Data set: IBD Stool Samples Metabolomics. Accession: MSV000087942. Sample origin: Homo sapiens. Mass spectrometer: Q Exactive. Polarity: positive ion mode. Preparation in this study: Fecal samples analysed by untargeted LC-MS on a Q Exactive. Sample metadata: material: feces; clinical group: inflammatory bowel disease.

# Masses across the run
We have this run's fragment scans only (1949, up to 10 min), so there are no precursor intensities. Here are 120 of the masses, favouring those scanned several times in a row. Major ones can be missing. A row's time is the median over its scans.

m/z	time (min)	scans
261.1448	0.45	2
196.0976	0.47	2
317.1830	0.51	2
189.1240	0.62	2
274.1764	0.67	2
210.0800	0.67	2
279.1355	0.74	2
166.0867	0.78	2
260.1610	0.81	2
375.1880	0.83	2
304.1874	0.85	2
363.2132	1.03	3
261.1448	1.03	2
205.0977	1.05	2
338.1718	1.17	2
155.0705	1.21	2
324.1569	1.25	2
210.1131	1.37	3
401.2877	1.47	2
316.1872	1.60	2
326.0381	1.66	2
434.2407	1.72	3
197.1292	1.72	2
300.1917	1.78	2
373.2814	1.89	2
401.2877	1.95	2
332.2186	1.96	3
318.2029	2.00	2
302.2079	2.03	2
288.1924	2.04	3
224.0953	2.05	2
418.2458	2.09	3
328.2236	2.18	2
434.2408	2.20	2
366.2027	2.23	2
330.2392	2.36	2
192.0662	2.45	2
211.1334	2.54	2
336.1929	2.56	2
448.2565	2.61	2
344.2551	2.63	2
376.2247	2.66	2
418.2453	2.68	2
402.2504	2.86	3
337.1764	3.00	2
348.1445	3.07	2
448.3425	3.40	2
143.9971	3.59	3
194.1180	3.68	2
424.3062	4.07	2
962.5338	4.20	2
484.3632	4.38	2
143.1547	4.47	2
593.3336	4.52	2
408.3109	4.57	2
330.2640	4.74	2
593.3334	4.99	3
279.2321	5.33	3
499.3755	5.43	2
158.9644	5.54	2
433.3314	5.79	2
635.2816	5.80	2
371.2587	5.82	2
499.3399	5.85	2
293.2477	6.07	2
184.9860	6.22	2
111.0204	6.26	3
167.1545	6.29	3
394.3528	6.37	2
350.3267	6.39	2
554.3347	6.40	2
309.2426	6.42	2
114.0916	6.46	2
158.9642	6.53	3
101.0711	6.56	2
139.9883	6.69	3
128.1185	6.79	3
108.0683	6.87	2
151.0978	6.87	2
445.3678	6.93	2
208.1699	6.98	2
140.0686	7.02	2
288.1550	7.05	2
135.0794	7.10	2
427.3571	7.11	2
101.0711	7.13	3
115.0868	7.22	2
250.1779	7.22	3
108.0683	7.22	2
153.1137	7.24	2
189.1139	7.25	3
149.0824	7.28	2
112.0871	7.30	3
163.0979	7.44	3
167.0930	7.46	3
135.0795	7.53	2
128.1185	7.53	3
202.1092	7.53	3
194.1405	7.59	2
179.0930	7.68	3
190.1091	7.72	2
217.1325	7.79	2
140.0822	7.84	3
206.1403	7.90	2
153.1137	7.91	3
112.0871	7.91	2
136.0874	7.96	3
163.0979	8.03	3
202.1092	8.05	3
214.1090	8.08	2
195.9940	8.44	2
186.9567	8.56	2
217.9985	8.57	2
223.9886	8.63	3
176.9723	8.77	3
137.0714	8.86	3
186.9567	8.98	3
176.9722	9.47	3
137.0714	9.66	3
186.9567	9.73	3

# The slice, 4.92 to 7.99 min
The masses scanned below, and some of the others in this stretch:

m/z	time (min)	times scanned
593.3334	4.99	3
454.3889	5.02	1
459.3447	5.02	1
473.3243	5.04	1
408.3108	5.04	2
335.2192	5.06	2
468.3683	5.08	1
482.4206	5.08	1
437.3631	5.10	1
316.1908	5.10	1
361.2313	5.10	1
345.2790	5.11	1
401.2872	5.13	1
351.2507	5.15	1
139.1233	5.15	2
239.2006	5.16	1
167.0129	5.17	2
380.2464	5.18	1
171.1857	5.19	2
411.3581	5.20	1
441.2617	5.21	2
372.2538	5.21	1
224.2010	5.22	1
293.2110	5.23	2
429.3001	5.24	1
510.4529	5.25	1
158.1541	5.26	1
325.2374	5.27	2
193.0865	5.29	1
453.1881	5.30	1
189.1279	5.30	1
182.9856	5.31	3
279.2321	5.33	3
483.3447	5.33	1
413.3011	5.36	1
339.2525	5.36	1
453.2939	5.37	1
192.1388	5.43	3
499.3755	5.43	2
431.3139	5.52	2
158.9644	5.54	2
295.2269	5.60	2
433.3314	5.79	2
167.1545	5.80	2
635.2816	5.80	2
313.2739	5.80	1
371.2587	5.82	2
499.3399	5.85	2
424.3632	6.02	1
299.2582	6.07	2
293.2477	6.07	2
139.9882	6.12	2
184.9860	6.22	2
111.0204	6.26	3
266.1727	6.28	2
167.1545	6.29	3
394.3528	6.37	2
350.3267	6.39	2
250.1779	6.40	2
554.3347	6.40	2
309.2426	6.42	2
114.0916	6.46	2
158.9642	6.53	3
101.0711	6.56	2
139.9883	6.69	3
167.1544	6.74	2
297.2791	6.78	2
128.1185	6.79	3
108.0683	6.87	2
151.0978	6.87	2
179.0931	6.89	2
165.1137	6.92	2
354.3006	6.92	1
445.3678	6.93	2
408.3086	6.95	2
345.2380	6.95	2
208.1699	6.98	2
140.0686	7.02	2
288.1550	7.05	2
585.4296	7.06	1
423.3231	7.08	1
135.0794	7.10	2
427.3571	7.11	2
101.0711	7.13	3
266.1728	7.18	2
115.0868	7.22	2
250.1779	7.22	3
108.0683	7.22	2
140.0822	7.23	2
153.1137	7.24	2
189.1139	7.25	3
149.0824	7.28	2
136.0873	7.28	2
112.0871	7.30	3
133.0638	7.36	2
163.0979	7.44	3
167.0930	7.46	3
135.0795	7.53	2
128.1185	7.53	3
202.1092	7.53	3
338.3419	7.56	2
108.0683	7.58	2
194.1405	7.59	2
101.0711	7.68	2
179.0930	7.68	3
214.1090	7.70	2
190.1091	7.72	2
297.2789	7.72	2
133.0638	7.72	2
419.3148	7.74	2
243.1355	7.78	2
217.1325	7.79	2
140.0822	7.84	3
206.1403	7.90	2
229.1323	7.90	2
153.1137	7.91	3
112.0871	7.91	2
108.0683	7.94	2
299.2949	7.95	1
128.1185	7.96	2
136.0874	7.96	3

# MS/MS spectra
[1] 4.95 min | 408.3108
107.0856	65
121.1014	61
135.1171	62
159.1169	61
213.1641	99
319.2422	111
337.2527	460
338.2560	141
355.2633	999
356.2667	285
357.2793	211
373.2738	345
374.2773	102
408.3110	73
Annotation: Tentatively 7alpha-hydroxy-3-oxo-5beta-cholan-24-oate, CC(CCC(=O)O)C1CCC2C3C(O)CC4CC(=O)CCC4(C)C3CCC12C or a related isomer (C24H38O4, [M+NH4]+). Estimated probability 0.69. Likely class: Steroids and steroid derivatives.
Candidates for C24H38O4 [M+NH4]+, with the chance of each:
- 42% 7alpha-hydroxy-3-oxo-5beta-cholan-24-oate, CC(CCC(=O)O)C1CCC2C3C(O)CC4CC(=O)CCC4(C)C3CCC12C
- 24% 12alpha-hydroxy-3-oxo-5beta-cholan-24-oate, CC(CCC(=O)O)C1CCC2C3CCC4CC(=O)CCC4(C)C3CC(O)C12C
- 6% 3beta-Hydroxy-11-oxo-5beta-cholan-24-oic Acid, CC(CCC(=O)O)C1CCC2C3CCC4CC(O)CCC4(C)C3C(=O)CC12C
- 5% CC(CCC(=O)O)C1CCC2C3CC(=O)C4CC(O)CCC4(C)C3CCC12C
- 23% not listed
Peaks:
- 408.3110 precursor
- 373.2738 C24H37O3+ loss of H2O + NH3
- 355.2633 C24H35O2+ loss of 2 H2O + NH3
- 337.2527 C24H33O+
- 319.2422 C24H31+
- 213.1641 C16H21+
- 159.1169 C12H15+
- 135.1171 C10H15+
- 121.1014 C9H13+
- 107.0856 C8H11+

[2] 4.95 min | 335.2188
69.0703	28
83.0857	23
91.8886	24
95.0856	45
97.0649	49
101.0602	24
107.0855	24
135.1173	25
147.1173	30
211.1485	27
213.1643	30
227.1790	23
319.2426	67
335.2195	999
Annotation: Best ion formula, uncertain: C18H32NaO4+. A better scan would help confirm this. Estimated probability 0.75.
Peaks:
- 335.2195 precursor
- 227.1790 C17H23+
- 213.1643 C16H21+
- 211.1485 C16H19+
- 147.1173 C11H15+
- 135.1173 C10H15+
- 107.0855 C8H11+
- 101.0602 C5H9O2+
- 97.0649 C6H9O+
- 95.0856 C7H11+
- 83.0857 C6H11+
- 69.0703 C5H9+

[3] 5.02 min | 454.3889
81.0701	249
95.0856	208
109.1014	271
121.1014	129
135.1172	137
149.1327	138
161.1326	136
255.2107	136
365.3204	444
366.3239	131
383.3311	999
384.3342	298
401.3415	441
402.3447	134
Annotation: Likely formula C27H48O4 ([M+NH4]+, ion C27H52NO4+). Estimated probability 0.98. Likely class: Steroids and steroid derivatives.
Candidates for C27H48O4 [M+NH4]+, with the chance of each:
- 11% Cholestane-3,7,12,25-tetrol, CC(CCCC(C)(C)O)C1CCC2C3C(O)CC4CC(O)CCC4(C)C3CC(O)C12C
- 8% 5beta-cholestane-3alpha,7alpha,12alpha,26-tetrol, CC(CO)CCCC(C)C1CCC2C3C(O)CC4CC(O)CCC4(C)C3CC(O)C12C
- 5% 5beta-cholestane-3alpha,7alpha,12alpha,24-tetrol, CC(C)C(O)CCC(C)C1CCC2C3C(O)CC4CC(O)CCC4(C)C3CC(O)C12C
- 3% 5beta-Cholestane-3alpha,7alpha,12alpha,23-tetrol, CC(C)CC(O)CC(C)C1CCC2C3C(O)CC4CC(O)CCC4(C)C3CC(O)C12C
- 73% not listed
Peaks:
- 401.3415 C27H45O2+ loss of 2 H2O + NH3
- 383.3311 C27H43O+
- 365.3204 C27H41+
- 161.1326 C12H17+
- 149.1327 C11H17+
- 135.1172 C10H15+
- 121.1014 C9H13+
- 109.1014 C8H13+
- 95.0856 C7H11+
- 81.0701 C6H9+

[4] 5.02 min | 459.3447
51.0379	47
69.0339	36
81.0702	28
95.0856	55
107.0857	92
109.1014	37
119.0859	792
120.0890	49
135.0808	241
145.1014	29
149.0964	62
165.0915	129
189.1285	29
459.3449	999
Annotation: Elutes with scan 3, and the two masses fit one molecule, C27H48O4, as [M+NH4]+ there and [M+Na]+ here. Likely 5beta-cholestane-3alpha,7alpha,12alpha,26-tetrol, CC(CO)CCCC(C)C1CCC2C3C(O)CC4CC(O)CCC4(C)C3CC(O)C12C or a close isomer (C27H48O4, [M+Na]+). Estimated probability 0.78. Likely class: Steroids and steroid derivatives. Another ion of the same compound would help confirm this.
Peaks:
- 459.3449 precursor
- 165.0915 C10H13O2+
- 149.0964 C10H13O+
- 135.0808 C9H11O+
- 119.0859 C9H11+
- 109.1014 C8H13+
- 107.0857 C8H11+
- 95.0856 C7H11+
- 69.0339 C4H5O+

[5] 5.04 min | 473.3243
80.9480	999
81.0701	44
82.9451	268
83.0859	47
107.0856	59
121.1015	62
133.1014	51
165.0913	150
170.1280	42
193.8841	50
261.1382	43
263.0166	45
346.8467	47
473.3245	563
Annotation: Ion formula C27H46NaO5+; adduct and structure open. Another ion of the same compound would help confirm this. Some main peaks are unassigned, so the spectrum may be mixed.

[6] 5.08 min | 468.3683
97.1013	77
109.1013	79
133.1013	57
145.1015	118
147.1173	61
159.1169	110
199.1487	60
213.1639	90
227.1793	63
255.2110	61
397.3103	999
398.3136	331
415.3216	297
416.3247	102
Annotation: [M+NH4]+ of C27H46O5, probably trihydroxycholestanoic acid, CC(CCCC(C)C1CCC2C3C(O)CC4CC(O)CCC4(C)C3CC(O)C12C)C(=O)O. Estimated probability 0.76.
Candidates for C27H46O5 [M+NH4]+, with the chance of each:
- 76% trihydroxycholestanoic acid, CC(CCCC(C)C1CCC2C3C(O)CC4CC(O)CCC4(C)C3CC(O)C12C)C(=O)O
- 3% CC(CCCC(C)C1CC(O)C2C3C(O)CC4CC(O)CCC4(C)C3CCC12C)C(=O)O
- 21% not listed
Peaks:
- 415.3216 C27H43O3+ loss of 2 H2O + NH3
- 397.3103 C27H41O2+
- 255.2110 C19H27+
- 227.1793 C17H23+
- 213.1639 C16H21+
- 199.1487 C15H19+
- 159.1169 C12H15+
- 147.1173 C11H15+
- 145.1015 C11H13+
- 133.1013 C10H13+
- 109.1013 C8H13+
- 97.1013 C7H13+

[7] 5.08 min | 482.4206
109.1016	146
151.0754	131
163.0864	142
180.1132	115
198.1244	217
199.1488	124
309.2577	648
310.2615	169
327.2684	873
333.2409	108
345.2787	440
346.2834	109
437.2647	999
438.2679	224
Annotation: Fragments with one fitting formula: 109.1016 C8H13+.

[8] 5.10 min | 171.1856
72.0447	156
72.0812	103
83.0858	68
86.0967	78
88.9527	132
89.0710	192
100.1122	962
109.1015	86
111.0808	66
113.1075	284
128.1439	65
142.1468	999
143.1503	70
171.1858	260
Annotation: Likely formula C10H22N2 ([M+H]+, ion C10H23N2+). Estimated probability 0.87.
Candidates for C10H22N2 [M+H]+, with the chance of each:
- 17% N,N,N',N'-tetraethylethene-1,2-diamine, CCN(C=CN(CC)CC)CC
- 83% not listed
Peaks:
- 171.1858 precursor
- 128.1439 C8H18N+ loss of C2H5N
- 113.1075 C6H13N2+ loss of C4H10
- 100.1122 C6H14N+ loss of C4H9N
- 86.0967 C5H12N+ loss of C5H11N
- 83.0858 C6H11+ loss of C4H12N2
- 72.0812 C4H10N+ loss of C6H13N

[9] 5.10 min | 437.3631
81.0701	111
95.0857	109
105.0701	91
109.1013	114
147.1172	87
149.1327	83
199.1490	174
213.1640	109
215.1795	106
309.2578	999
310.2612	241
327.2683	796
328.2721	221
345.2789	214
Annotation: Elutes with scan 4, and together they fit one molecule, C27H48O4, as [M+Na]+ there and [M+H]+ here. The ion is then C27H49O4+.

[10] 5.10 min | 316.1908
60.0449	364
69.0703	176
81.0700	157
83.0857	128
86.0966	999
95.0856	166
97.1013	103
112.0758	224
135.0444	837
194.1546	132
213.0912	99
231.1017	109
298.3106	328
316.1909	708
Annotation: [M+H]+ of C19H25NO3, probably piperettine, O=C(CCCCC=Cc1ccc2c(c1)OCO2)N1CCCCC1. Estimated probability 0.76.
Candidates for C19H25NO3 [M+H]+, with the chance of each:
- 76% piperettine, O=C(CCCCC=Cc1ccc2c(c1)OCO2)N1CCCCC1
- 24% not listed
Peaks:
- 316.1909 precursor
- 231.1017 C14H15O3+ from *C(=O)CCCCC=Cc1ccc2c(c1)OCO2
- 213.0912 C14H13O2+
- 194.1546 C12H20NO+ from *C=CCCCCC(=O)N1CCCCC1
- 135.0444 C8H7O2+
- 112.0758 C6H10NO+ from *C(=O)N1CCCCC1
- 97.1013 C7H13+
- 95.0856 C7H11+
- 86.0966 C5H12N+ from *N1CCCCC1
- 83.0857 C6H11+
- 81.0700 C6H9+
- 69.0703 C5H9+
- 60.0449 C2H6NO+

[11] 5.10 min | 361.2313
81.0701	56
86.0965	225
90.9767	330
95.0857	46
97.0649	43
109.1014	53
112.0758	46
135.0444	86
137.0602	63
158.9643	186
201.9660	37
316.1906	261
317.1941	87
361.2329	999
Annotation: Fragments with one fitting formula: 137.0602 C8H9O2+, 112.0758 C6H10NO+, 109.1014 C8H13+, 97.0649 C6H9O+, 95.0857 C7H11+, 86.0965 C5H12N+, 81.0701 C6H9+.

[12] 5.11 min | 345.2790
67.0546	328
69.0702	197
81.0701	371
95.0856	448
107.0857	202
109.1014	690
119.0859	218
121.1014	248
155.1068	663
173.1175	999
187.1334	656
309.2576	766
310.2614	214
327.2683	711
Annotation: Mass differences fit H2O to 327.2683, 2 H2O to 309.2576. Fragments with one fitting formula: 155.1068 C9H15O2+, 121.1014 C9H13+, 119.0859 C9H11+, 109.1014 C8H13+, 107.0857 C8H11+, 95.0856 C7H11+, 81.0701 C6H9+, 69.0702 C5H9+, 67.0546 C5H7+.

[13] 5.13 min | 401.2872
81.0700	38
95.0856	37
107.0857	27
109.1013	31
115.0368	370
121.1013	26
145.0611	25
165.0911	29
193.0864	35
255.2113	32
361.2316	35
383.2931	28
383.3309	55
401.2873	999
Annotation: Best ion formula, uncertain: C20H42NaO6+. The call may need more than this one scan. Estimated probability 0.63.
Peaks:
- 401.2873 precursor
- 165.0911 C10H13O2+
- 121.1013 C9H13+
- 115.0368 C3H8NaO3+
- 109.1013 C8H13+
- 107.0857 C8H11+
- 95.0856 C7H11+
- 81.0700 C6H9+

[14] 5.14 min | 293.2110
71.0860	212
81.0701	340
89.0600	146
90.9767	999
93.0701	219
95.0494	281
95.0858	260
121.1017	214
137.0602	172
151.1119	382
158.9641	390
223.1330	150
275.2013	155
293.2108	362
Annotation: Ion formula C18H29O3+; adduct and structure open. A better scan would help confirm this. Estimated probability 0.93.
Peaks:
- 293.2108 precursor
- 275.2013 C18H27O2+ loss of H2O
- 223.1330 C13H19O3+ loss of C5H10
- 151.1119 C10H15O+
- 137.0602 C8H9O2+
- 121.1017 C9H13+
- 95.0858 C7H11+
- 95.0494 C6H7O+
- 93.0701 C7H9+
- 81.0701 C6H9+
- 71.0860 C5H11+

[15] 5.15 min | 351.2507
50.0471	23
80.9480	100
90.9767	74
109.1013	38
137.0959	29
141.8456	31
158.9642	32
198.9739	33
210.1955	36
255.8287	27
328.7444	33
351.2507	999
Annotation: Best ion formula, uncertain: C19H36NaO4+. Another ion of the same compound would help confirm this.

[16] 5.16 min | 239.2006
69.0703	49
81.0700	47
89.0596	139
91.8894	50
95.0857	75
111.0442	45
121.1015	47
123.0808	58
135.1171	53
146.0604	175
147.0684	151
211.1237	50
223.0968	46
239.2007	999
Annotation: Best ion formula, uncertain: C15H27O2+. Estimated probability 0.86.
Peaks:
- 239.2007 precursor
- 135.1171 C10H15+
- 123.0808 C8H11O+
- 121.1015 C9H13+
- 111.0442 C6H7O2+
- 95.0857 C7H11+
- 81.0700 C6H9+
- 69.0703 C5H9+

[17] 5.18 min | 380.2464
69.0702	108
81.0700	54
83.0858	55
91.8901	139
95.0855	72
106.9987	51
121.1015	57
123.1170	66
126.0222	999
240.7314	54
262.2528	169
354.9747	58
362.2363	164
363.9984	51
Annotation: Likely formula C18H37NO5S ([M+H]+, ion C18H38NO5S+). Estimated probability 0.78. Likely class: Fatty Acyls.
Candidates for C18H37NO5S [M+H]+, with the chance of each:
- 19% 2-(16-hydroxyhexadecanoylamino)ethanesulfonic acid, O=C(CCCCCCCCCCCCCCCO)NCCS(=O)(=O)O
- 7% CCCCCCCCCCCCCC(O)CC(=O)NCCS(=O)(=O)O (in silico)
- 74% not listed
Peaks:
- 362.2363 C18H36NO4S+ loss of H2O
- 126.0222 C2H8NO3S+
- 123.1170 C9H15+
- 121.1015 C9H13+
- 106.9987 C2H3O5+
- 95.0855 C7H11+
- 83.0858 C6H11+
- 81.0700 C6H9+
- 69.0702 C5H9+

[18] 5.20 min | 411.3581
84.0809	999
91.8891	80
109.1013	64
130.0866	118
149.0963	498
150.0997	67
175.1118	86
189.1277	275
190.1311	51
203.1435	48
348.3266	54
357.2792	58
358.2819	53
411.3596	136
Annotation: Likely formula C24H46N2O3 ([M+H]+, ion C24H47N2O3+). A better scan would help confirm this. Estimated probability 0.81.
Peaks:
- 411.3596 precursor
- 348.3266 C23H42NO+ loss of CH5NO2
- 203.1435 C14H19O+
- 189.1277 C13H17O+
- 175.1118 C12H15O+
- 149.0963 C10H13O+
- 130.0866 C6H12NO2+
- 109.1013 C8H13+
- 84.0809 C5H10N+

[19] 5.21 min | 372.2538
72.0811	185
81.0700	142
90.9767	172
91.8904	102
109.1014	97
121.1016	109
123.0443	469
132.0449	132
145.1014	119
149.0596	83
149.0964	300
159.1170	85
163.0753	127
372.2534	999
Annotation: Likely formula C23H33NO3 ([M+H]+, ion C23H34NO3+). Estimated probability 0.76.
Candidates for C23H33NO3 [M+H]+, with the chance of each:
- 32% CC(=O)OC1CCC2(C)C(=CCC3C2CCC2(C)C(C(C)=NO)=CCC32)C1
- 68% not listed
Peaks:
- 372.2534 precursor
- 163.0753 C10H11O2+
- 159.1170 C12H15+
- 149.0964 C10H13O+
- 149.0596 C9H9O2+
- 145.1014 C11H13+
- 132.0449 C8H6NO+
- 123.0443 C7H7O2+
- 121.1016 C9H13+
- 109.1014 C8H13+
- 81.0700 C6H9+
- 72.0811 C4H10N+

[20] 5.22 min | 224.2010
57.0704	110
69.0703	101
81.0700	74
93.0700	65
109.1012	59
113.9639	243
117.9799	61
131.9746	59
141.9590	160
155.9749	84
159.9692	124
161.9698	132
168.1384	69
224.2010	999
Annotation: Ion formula C14H26NO+; adduct and structure open.

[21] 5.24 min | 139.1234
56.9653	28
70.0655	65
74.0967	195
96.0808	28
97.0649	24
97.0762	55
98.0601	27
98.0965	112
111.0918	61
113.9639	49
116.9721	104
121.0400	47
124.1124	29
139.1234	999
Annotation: Best ion formula, uncertain: C8H15N2+. The call may need more than this one scan. Estimated probability 0.73.
Peaks:
- 139.1234 precursor
- 111.0918 C6H11N2+ loss of C2H4
- 98.0965 C6H12N+ loss of C2H3N
- 97.0762 C5H9N2+ loss of C3H6
- 96.0808 C6H10N+ loss of C2H5N
- 74.0967 C4H12N+ loss of C4H3N
- 70.0655 C4H8N+ loss of C4H7N

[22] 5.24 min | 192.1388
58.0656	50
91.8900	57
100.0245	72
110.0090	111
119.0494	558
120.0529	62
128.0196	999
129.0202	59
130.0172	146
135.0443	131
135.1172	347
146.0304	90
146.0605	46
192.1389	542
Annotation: Best ion formula, uncertain: C12H18NO+.

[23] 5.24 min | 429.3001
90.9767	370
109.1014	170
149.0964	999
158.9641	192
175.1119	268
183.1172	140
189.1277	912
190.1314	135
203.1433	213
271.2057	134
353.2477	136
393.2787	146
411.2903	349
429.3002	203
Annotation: Likely formula C27H40O4 ([M+H]+, ion C27H41O4+). Estimated probability 0.74.
Candidates for C27H40O4 [M+H]+, with the chance of each:
- 8% CC(=O)OC1CC2C3(C)CCCC(C)(C)C3CCC2(C)C2CC=C(C=O)C(C=O)C12C
- 6% CC(=O)CC(C)C1CCC2(C)C3C(=O)C=C4C(CCC(O)C4(C)C)C3(C=O)CCC12C
- 86% not listed
Peaks:
- 429.3002 precursor
- 411.2903 C27H39O3+ loss of H2O
- 393.2787 C27H37O2+ loss of 2 H2O
- 353.2477 C24H33O2+ loss of C3H8O2
- 271.2057 C19H27O+
- 203.1433 C14H19O+
- 189.1277 C13H17O+
- 183.1172 C14H15+
- 175.1119 C12H15O+
- 149.0964 C10H13O+
- 109.1014 C8H13+

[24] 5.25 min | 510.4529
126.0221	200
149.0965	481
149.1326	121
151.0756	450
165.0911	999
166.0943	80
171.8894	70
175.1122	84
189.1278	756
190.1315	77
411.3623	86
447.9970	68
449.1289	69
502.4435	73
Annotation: Formula candidates: C31H60NO4+ 0.62. Under C31H60NO4+: peaks explained: 411.3623 C29H47O+, 189.1278 C13H17O+, 175.1122 C12H15O+, 165.0911 C10H13O2+, 151.0756 C9H11O2+, 149.1326 C11H17+, 149.0965 C10H13O+.

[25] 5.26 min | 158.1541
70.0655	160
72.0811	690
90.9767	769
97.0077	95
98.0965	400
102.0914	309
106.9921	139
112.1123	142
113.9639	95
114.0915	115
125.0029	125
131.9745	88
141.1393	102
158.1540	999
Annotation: Likely formula C9H19NO ([M+H]+, ion C9H20NO+). Estimated probability 0.88.
Candidates for C9H19NO [M+H]+, with the chance of each:
- 11% N-(2-methylpropyl)pentanamide, CCCCC(=O)NCC(C)C
- 8% 3-methyl-N-(2-methylpropyl)butanamide, CC(C)CNC(=O)CC(C)C
- 4% N,N-dibutylformamide, CCCCN(C=O)CCCC
- 77% not listed
Peaks:
- 158.1540 precursor
- 114.0915 C6H12NO+ loss of C3H8
- 112.1123 C7H14N+ loss of C2H6O
- 102.0914 C5H12NO+ loss of C4H8
- 98.0965 C6H12N+ loss of C3H8O
- 72.0811 C4H10N+ loss of C5H10O
- 70.0655 C4H8N+ loss of C5H12O

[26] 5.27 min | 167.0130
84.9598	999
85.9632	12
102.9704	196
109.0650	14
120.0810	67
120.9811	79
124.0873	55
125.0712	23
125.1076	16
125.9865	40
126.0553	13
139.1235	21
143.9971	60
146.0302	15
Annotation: Reads as inorganic or metal-containing ion. Estimated probability 0.80.

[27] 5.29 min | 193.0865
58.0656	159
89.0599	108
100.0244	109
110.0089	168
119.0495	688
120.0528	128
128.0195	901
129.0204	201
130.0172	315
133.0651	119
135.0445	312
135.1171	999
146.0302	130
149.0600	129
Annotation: Best ion formula, uncertain: C11H13O3+. The call may need more than this one scan. Some main peaks are unassigned, so the spectrum may be mixed.

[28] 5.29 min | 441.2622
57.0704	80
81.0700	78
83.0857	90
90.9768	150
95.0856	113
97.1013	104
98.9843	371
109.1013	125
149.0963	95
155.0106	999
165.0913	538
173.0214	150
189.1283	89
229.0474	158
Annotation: A weak lead: LPG O-14:1, C20H41O8P, [M+H]+. Estimated probability 0.53.
Peaks:
- 229.0474 C6H14O7P+
- 189.1283 C13H17O+
- 173.0214 C3H10O6P+
- 165.0913 C10H13O2+
- 155.0106 C3H8O5P+
- 149.0963 C10H13O+
- 109.1013 C8H13+
- 98.9843 H4O4P+
- 97.1013 C7H13+
- 95.0856 C7H11+
- 83.0857 C6H11+
- 81.0700 C6H9+
- 57.0704 C4H9+

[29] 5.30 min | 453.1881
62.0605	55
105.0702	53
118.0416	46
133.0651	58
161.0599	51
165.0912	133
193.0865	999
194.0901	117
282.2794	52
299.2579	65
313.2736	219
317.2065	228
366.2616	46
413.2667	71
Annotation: Likely C=CCc1cc(OC)c(OC(C)C(OC(C)=O)c2ccc(OC)c(OC)c2)c(OC)c1 or a close isomer (C24H30O7, [M+Na]+). Estimated probability 0.74.
Candidates for C24H30O7 [M+Na]+, with the chance of each:
- 45% C=CCc1cc(OC)c(OC(C)C(OC(C)=O)c2ccc(OC)c(OC)c2)c(OC)c1
- 11% C=CCc1ccc(OC)c(OC(C)C(OC(C)=O)c2ccc(OC)c(OC)c2)c1OC
- 5% C=CCc1cc(OC)c(OC)cc1OC(C)C(OC(C)=O)c1ccc(OC)c(OC)c1
- 3% C=CCc1cc(OC)c(OC(C)C(OC)c2ccc(OC(C)=O)c(OC)c2)c(OC)c1
- 3% CC=Cc1cc(OC)c(OC(C)C(OC(C)=O)c2ccc(OC)c(OC)c2)c(OC)c1 (in silico)
- 33% not listed
Peaks:
- 193.0865 C11H13O3+
- 165.0912 C10H13O2+
- 161.0599 C10H9O2+
- 133.0651 C9H9O+
- 105.0702 C8H9+

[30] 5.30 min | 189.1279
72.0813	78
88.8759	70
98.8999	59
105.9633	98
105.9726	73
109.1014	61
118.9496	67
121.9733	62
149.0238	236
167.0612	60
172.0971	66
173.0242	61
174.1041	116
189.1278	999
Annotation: Fragments with one fitting formula: 109.1014 C8H13+.

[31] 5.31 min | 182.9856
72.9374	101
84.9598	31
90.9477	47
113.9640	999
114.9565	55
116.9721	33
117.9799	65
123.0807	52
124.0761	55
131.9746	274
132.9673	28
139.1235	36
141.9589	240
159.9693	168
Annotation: Reads as inorganic or metal-containing ion. Estimated probability 0.80.

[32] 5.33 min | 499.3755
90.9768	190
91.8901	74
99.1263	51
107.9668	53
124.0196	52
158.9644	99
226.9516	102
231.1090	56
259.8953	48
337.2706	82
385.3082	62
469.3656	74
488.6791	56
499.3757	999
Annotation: Best ion formula, uncertain: C30H52NaO4+. A better scan would help confirm this.

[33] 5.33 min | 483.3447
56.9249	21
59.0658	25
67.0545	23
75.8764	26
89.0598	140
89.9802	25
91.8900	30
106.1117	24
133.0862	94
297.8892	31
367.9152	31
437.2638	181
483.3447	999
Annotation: Best ion formula, uncertain: C29H48NaO4+. Another ion of the same compound would help confirm this.

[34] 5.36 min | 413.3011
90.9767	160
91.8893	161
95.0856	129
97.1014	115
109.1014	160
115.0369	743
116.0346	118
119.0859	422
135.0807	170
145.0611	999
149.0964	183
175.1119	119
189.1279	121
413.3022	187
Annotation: Best ion formula, uncertain: C22H41N2O5+. Another ion of the same compound would help confirm this. Estimated probability 0.89.
Peaks:
- 413.3022 precursor
- 189.1279 C13H17O+
- 175.1119 C12H15O+
- 149.0964 C10H13O+
- 145.0611 C5H9N2O3+
- 135.0807 C9H11O+
- 119.0859 C9H11+
- 116.0346 C4H6NO3+
- 109.1014 C8H13+
- 97.1014 C7H13+
- 95.0856 C7H11+

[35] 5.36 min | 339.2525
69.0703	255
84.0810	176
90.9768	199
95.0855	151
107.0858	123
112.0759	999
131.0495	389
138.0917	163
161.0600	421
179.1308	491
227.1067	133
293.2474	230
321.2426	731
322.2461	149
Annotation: Mass differences fit H2O to 321.2426, CH2O2 to 293.2474. Fragments with one fitting formula: 138.0917 C8H12NO+, 112.0759 C6H10NO+, 107.0858 C8H11+, 95.0855 C7H11+, 84.0810 C5H10N+, 69.0703 C5H9+.

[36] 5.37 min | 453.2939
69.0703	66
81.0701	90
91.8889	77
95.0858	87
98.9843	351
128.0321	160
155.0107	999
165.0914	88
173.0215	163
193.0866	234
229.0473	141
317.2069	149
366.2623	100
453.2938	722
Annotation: Best ion formula, uncertain: C22H42N2NaO6+. A better scan would help confirm this. Estimated probability 0.77.
Peaks:
- 453.2938 precursor
- 366.2623 C19H37NNaO4+ loss of C3H5NO2
- 317.2069 C15H29N2O5+
- 193.0866 C11H13O3+
- 165.0914 C10H13O2+
- 128.0321 C3H7NNaO3+
- 95.0858 C7H11+
- 81.0701 C6H9+
- 69.0703 C5H9+

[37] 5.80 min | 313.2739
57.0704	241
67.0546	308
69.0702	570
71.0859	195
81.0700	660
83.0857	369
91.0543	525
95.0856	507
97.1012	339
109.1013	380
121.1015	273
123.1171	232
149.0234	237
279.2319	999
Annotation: Fragments with one fitting formula: 123.1171 C9H15+, 109.1013 C8H13+, 97.1012 C7H13+, 95.0856 C7H11+, 91.0543 C7H7+, 83.0857 C6H11+, 81.0700 C6H9+, 71.0859 C5H11+, 69.0702 C5H9+, 67.0546 C5H7+, 57.0704 C4H9+.

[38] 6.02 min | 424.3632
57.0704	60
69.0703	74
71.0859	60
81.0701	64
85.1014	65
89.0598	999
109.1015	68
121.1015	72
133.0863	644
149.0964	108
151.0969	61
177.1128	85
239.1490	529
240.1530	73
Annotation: Likely Laureth-5, CCCCCCCCCCCCOCCOCCOCCOCCOCCO or a close isomer (C22H46O6, [M+NH4]+). Estimated probability 0.75. Likely class: Organooxygen compounds.
Candidates for C22H46O6 [M+NH4]+, with the chance of each:
- 47% Laureth-5, CCCCCCCCCCCCOCCOCCOCCOCCOCCO
- 17% CCCCCCCCCCC(C)OCCOCCOCCOCCOCCO
- 9% CCCCCCCCCC(CC)OCCOCCOCCOCCOCCO
- 4% CCCCCCCC(CCCC)OCCOCCOCCOCCOCCO
- 23% not listed
Peaks:
- 239.1490 C10H23O6+
- 151.0969 C6H15O4+
- 149.0964 C10H13O+
- 121.1015 C9H13+
- 109.1015 C8H13+
- 85.1014 C6H13+
- 81.0701 C6H9+
- 71.0859 C5H11+
- 69.0703 C5H9+
- 57.0704 C4H9+

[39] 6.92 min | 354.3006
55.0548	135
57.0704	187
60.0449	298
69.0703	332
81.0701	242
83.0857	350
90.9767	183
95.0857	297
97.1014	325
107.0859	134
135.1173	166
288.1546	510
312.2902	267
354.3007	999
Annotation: Likely formula C21H39NO3 ([M+H]+, ion C21H40NO3+). Estimated probability 0.82.
Candidates for C21H39NO3 [M+H]+, with the chance of each:
- 6% CCCCCCCCC1N=C(C)OC1CCCCCCCC(=O)OC
- 5% CCCCCCCCC1OC(C)=NC1CCCCCCCC(=O)OC
- 89% not listed
Peaks:
- 354.3007 precursor
- 312.2902 C19H38NO2+ loss of C2H2O
- 135.1173 C10H15+
- 107.0859 C8H11+
- 97.1014 C7H13+
- 95.0857 C7H11+
- 83.0857 C6H11+
- 81.0701 C6H9+
- 69.0703 C5H9+
- 60.0449 C2H6NO+
- 57.0704 C4H9+
- 55.0548 C4H7+

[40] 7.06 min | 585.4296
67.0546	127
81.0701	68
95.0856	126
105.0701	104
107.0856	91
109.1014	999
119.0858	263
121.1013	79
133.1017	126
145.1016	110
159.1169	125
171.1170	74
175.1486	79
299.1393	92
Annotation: Tentatively Antheraxanthin, CC(C=CC=C(C)C=CC1=C(C)CC(O)CC1(C)C)=CC=CC=C(C)C=CC=C(C)C=CC12OC1(C)CC(O)CC2(C)C or a related isomer (C40H56O3, [M+H]+). Estimated probability 0.60. Likely class: Prenol lipids.
Peaks:
- 175.1486 C13H19+
- 171.1170 C13H15+
- 159.1169 C12H15+
- 145.1016 C11H13+
- 133.1017 C10H13+
- 121.1013 C9H13+
- 119.0858 C9H11+
- 109.1014 C8H13+
- 107.0856 C8H11+
- 105.0701 C8H9+
- 95.0856 C7H11+
- 81.0701 C6H9+
- 67.0546 C5H7+

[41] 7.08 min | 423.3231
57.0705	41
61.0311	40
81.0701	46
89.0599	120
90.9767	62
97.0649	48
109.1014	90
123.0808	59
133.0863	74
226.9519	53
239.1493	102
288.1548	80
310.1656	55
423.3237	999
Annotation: Ion formula C27H44NaO2+; adduct and structure open. Another ion of the same compound would help confirm this.

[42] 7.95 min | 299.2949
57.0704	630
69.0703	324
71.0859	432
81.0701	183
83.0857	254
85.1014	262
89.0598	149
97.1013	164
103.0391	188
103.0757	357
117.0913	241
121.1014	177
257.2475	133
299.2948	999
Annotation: Likely formula C19H38O2 ([M+H]+, ion C19H39O2+). A better scan would help confirm this. Estimated probability 0.92.
Peaks:
- 299.2948 precursor
- 257.2475 C16H33O2+ loss of C3H6
- 121.1014 C9H13+
- 117.0913 C6H13O2+
- 103.0757 C5H11O2+
- 97.1013 C7H13+
- 85.1014 C6H13+
- 83.0857 C6H11+
- 81.0701 C6H9+
- 71.0859 C5H11+
- 69.0703 C5H9+
- 57.0704 C4H9+

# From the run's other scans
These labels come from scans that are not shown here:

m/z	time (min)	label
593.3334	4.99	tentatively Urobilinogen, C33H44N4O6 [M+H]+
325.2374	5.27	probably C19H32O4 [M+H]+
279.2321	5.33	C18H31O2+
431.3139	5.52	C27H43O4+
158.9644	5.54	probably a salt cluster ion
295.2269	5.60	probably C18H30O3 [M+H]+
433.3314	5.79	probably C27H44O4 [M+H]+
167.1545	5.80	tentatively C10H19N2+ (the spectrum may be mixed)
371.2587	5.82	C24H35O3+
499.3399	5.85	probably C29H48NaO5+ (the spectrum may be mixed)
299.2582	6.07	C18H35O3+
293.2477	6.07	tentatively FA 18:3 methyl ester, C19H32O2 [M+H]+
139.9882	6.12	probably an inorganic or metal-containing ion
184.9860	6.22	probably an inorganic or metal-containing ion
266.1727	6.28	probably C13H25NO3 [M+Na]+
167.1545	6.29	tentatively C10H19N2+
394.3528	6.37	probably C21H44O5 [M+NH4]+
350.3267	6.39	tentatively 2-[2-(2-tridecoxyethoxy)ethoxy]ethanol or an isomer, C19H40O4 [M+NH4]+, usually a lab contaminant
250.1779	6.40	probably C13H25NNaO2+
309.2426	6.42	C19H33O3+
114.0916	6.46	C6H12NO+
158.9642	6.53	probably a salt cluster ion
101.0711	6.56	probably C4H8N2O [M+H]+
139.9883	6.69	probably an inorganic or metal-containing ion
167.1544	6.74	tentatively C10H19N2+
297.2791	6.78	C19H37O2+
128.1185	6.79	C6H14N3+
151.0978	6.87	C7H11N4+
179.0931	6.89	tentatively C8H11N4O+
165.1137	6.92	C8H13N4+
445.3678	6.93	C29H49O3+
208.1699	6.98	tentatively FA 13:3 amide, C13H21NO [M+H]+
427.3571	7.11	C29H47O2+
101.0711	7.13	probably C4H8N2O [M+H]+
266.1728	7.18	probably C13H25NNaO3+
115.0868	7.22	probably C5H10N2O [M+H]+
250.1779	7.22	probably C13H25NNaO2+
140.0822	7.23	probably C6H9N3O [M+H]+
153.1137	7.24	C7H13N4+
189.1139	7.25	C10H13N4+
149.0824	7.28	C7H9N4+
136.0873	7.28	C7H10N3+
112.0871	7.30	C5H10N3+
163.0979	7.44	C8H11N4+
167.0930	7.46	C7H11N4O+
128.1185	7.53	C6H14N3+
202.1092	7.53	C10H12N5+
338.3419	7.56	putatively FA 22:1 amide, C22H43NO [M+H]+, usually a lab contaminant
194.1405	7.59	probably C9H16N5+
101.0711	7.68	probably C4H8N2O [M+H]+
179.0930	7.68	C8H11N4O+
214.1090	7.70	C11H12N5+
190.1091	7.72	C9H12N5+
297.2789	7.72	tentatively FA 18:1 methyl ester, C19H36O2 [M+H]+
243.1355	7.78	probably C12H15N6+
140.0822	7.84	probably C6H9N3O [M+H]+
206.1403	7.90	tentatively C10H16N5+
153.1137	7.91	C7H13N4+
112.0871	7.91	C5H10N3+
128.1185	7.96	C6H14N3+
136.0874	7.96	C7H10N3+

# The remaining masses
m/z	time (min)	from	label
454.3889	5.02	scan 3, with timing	probably [M+NH4]+ of the molecule that gives 459.3447 (C27H48O4)
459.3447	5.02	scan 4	likely 5beta-cholestane-3alpha,7alpha,12alpha,26-tetrol or an isomer, C27H48O4 [M+Na]+
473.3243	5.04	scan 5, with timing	probably [M+Na]+ of the molecule that gives 468.3683 (likely trihydroxycholestanoic acid)
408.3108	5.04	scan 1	tentatively 7alpha-hydroxy-3-oxo-5beta-cholan-24-oate or an isomer, C24H38O4 [M+NH4]+
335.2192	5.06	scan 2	tentatively C18H32NaO4+
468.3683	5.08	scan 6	likely trihydroxycholestanoic acid, C27H46O5 [M+NH4]+
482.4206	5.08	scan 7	unlabelled
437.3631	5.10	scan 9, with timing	probably [M+H]+ of the molecule that gives 459.3447 (C27H48O4)
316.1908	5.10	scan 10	likely piperettine, C19H25NO3 [M+H]+
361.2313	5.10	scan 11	unlabelled
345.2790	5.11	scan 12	unlabelled
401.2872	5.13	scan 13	tentatively C20H42NaO6+
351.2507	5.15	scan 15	tentatively C19H36NaO4+
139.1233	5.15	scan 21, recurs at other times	tentatively C8H15N2+ (perhaps background, or a peak's tail)
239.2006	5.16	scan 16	tentatively C15H27O2+
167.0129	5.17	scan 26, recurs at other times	probably an inorganic or metal-containing ion (perhaps background, or a peak's tail)
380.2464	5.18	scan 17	probably C18H37NO5S [M+H]+
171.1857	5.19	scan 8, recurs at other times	probably C10H22N2 [M+H]+ (perhaps background, or a peak's tail)
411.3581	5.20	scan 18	probably C24H46N2O3 [M+H]+
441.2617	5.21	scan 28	tentatively LPG O-14:1, C20H41O8P [M+H]+
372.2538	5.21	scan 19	probably C23H33NO3 [M+H]+
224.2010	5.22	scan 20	probably C14H26NO+
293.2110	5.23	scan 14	probably C18H29O3+
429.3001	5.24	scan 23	probably C27H40O4 [M+H]+
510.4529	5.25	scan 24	unlabelled
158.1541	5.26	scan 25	probably C9H19NO [M+H]+
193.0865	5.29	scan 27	tentatively C11H13O3+ (the spectrum may be mixed)
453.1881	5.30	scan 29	likely C=CCc1cc(OC)c(OC(C)C(OC(C)=O)c2ccc(OC)c(OC)c2)c(OC)c1 or an isomer, C24H30O7 [M+Na]+
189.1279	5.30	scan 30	unlabelled
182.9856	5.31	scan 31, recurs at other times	probably an inorganic or metal-containing ion (perhaps background, or a peak's tail)
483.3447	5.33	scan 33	tentatively C29H48NaO4+
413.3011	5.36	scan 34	tentatively C22H41N2O5+
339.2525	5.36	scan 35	unlabelled
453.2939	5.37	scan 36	tentatively C22H42N2NaO6+
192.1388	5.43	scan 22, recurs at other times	tentatively C12H18NO+ (perhaps background, or a peak's tail)
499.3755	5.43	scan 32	tentatively C30H52NaO4+
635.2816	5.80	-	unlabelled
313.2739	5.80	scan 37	unlabelled
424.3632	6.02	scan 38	likely Laureth-5 or an isomer, C22H46O6 [M+NH4]+, usually a lab contaminant
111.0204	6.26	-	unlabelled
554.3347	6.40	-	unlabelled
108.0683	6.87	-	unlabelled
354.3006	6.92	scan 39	probably C21H39NO3 [M+H]+
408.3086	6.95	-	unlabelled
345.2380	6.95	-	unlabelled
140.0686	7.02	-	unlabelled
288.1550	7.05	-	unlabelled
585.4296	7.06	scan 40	tentatively Antheraxanthin or an isomer, C40H56O3 [M+H]+
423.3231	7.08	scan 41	probably C27H44NaO2+
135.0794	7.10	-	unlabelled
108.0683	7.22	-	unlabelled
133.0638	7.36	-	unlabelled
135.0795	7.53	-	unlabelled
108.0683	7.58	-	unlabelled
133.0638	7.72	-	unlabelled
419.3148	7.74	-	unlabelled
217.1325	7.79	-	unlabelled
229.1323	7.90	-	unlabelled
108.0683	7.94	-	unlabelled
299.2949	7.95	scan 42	probably C19H38O2 [M+H]+

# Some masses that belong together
- At 5.02 min, 3 masses probably come from one molecule, likely 5beta-cholestane-3alpha,7alpha,12alpha,26-tetrol or an isomer (C27H48O4): 459.3447 [M+Na]+, 437.3631 [M+H]+ and 454.3889 [M+NH4]+.
- At 5.08 min, 2 masses probably come from one molecule, likely trihydroxycholestanoic acid (C27H46O5): 468.3683 [M+NH4]+ and 473.3243 [M+Na]+.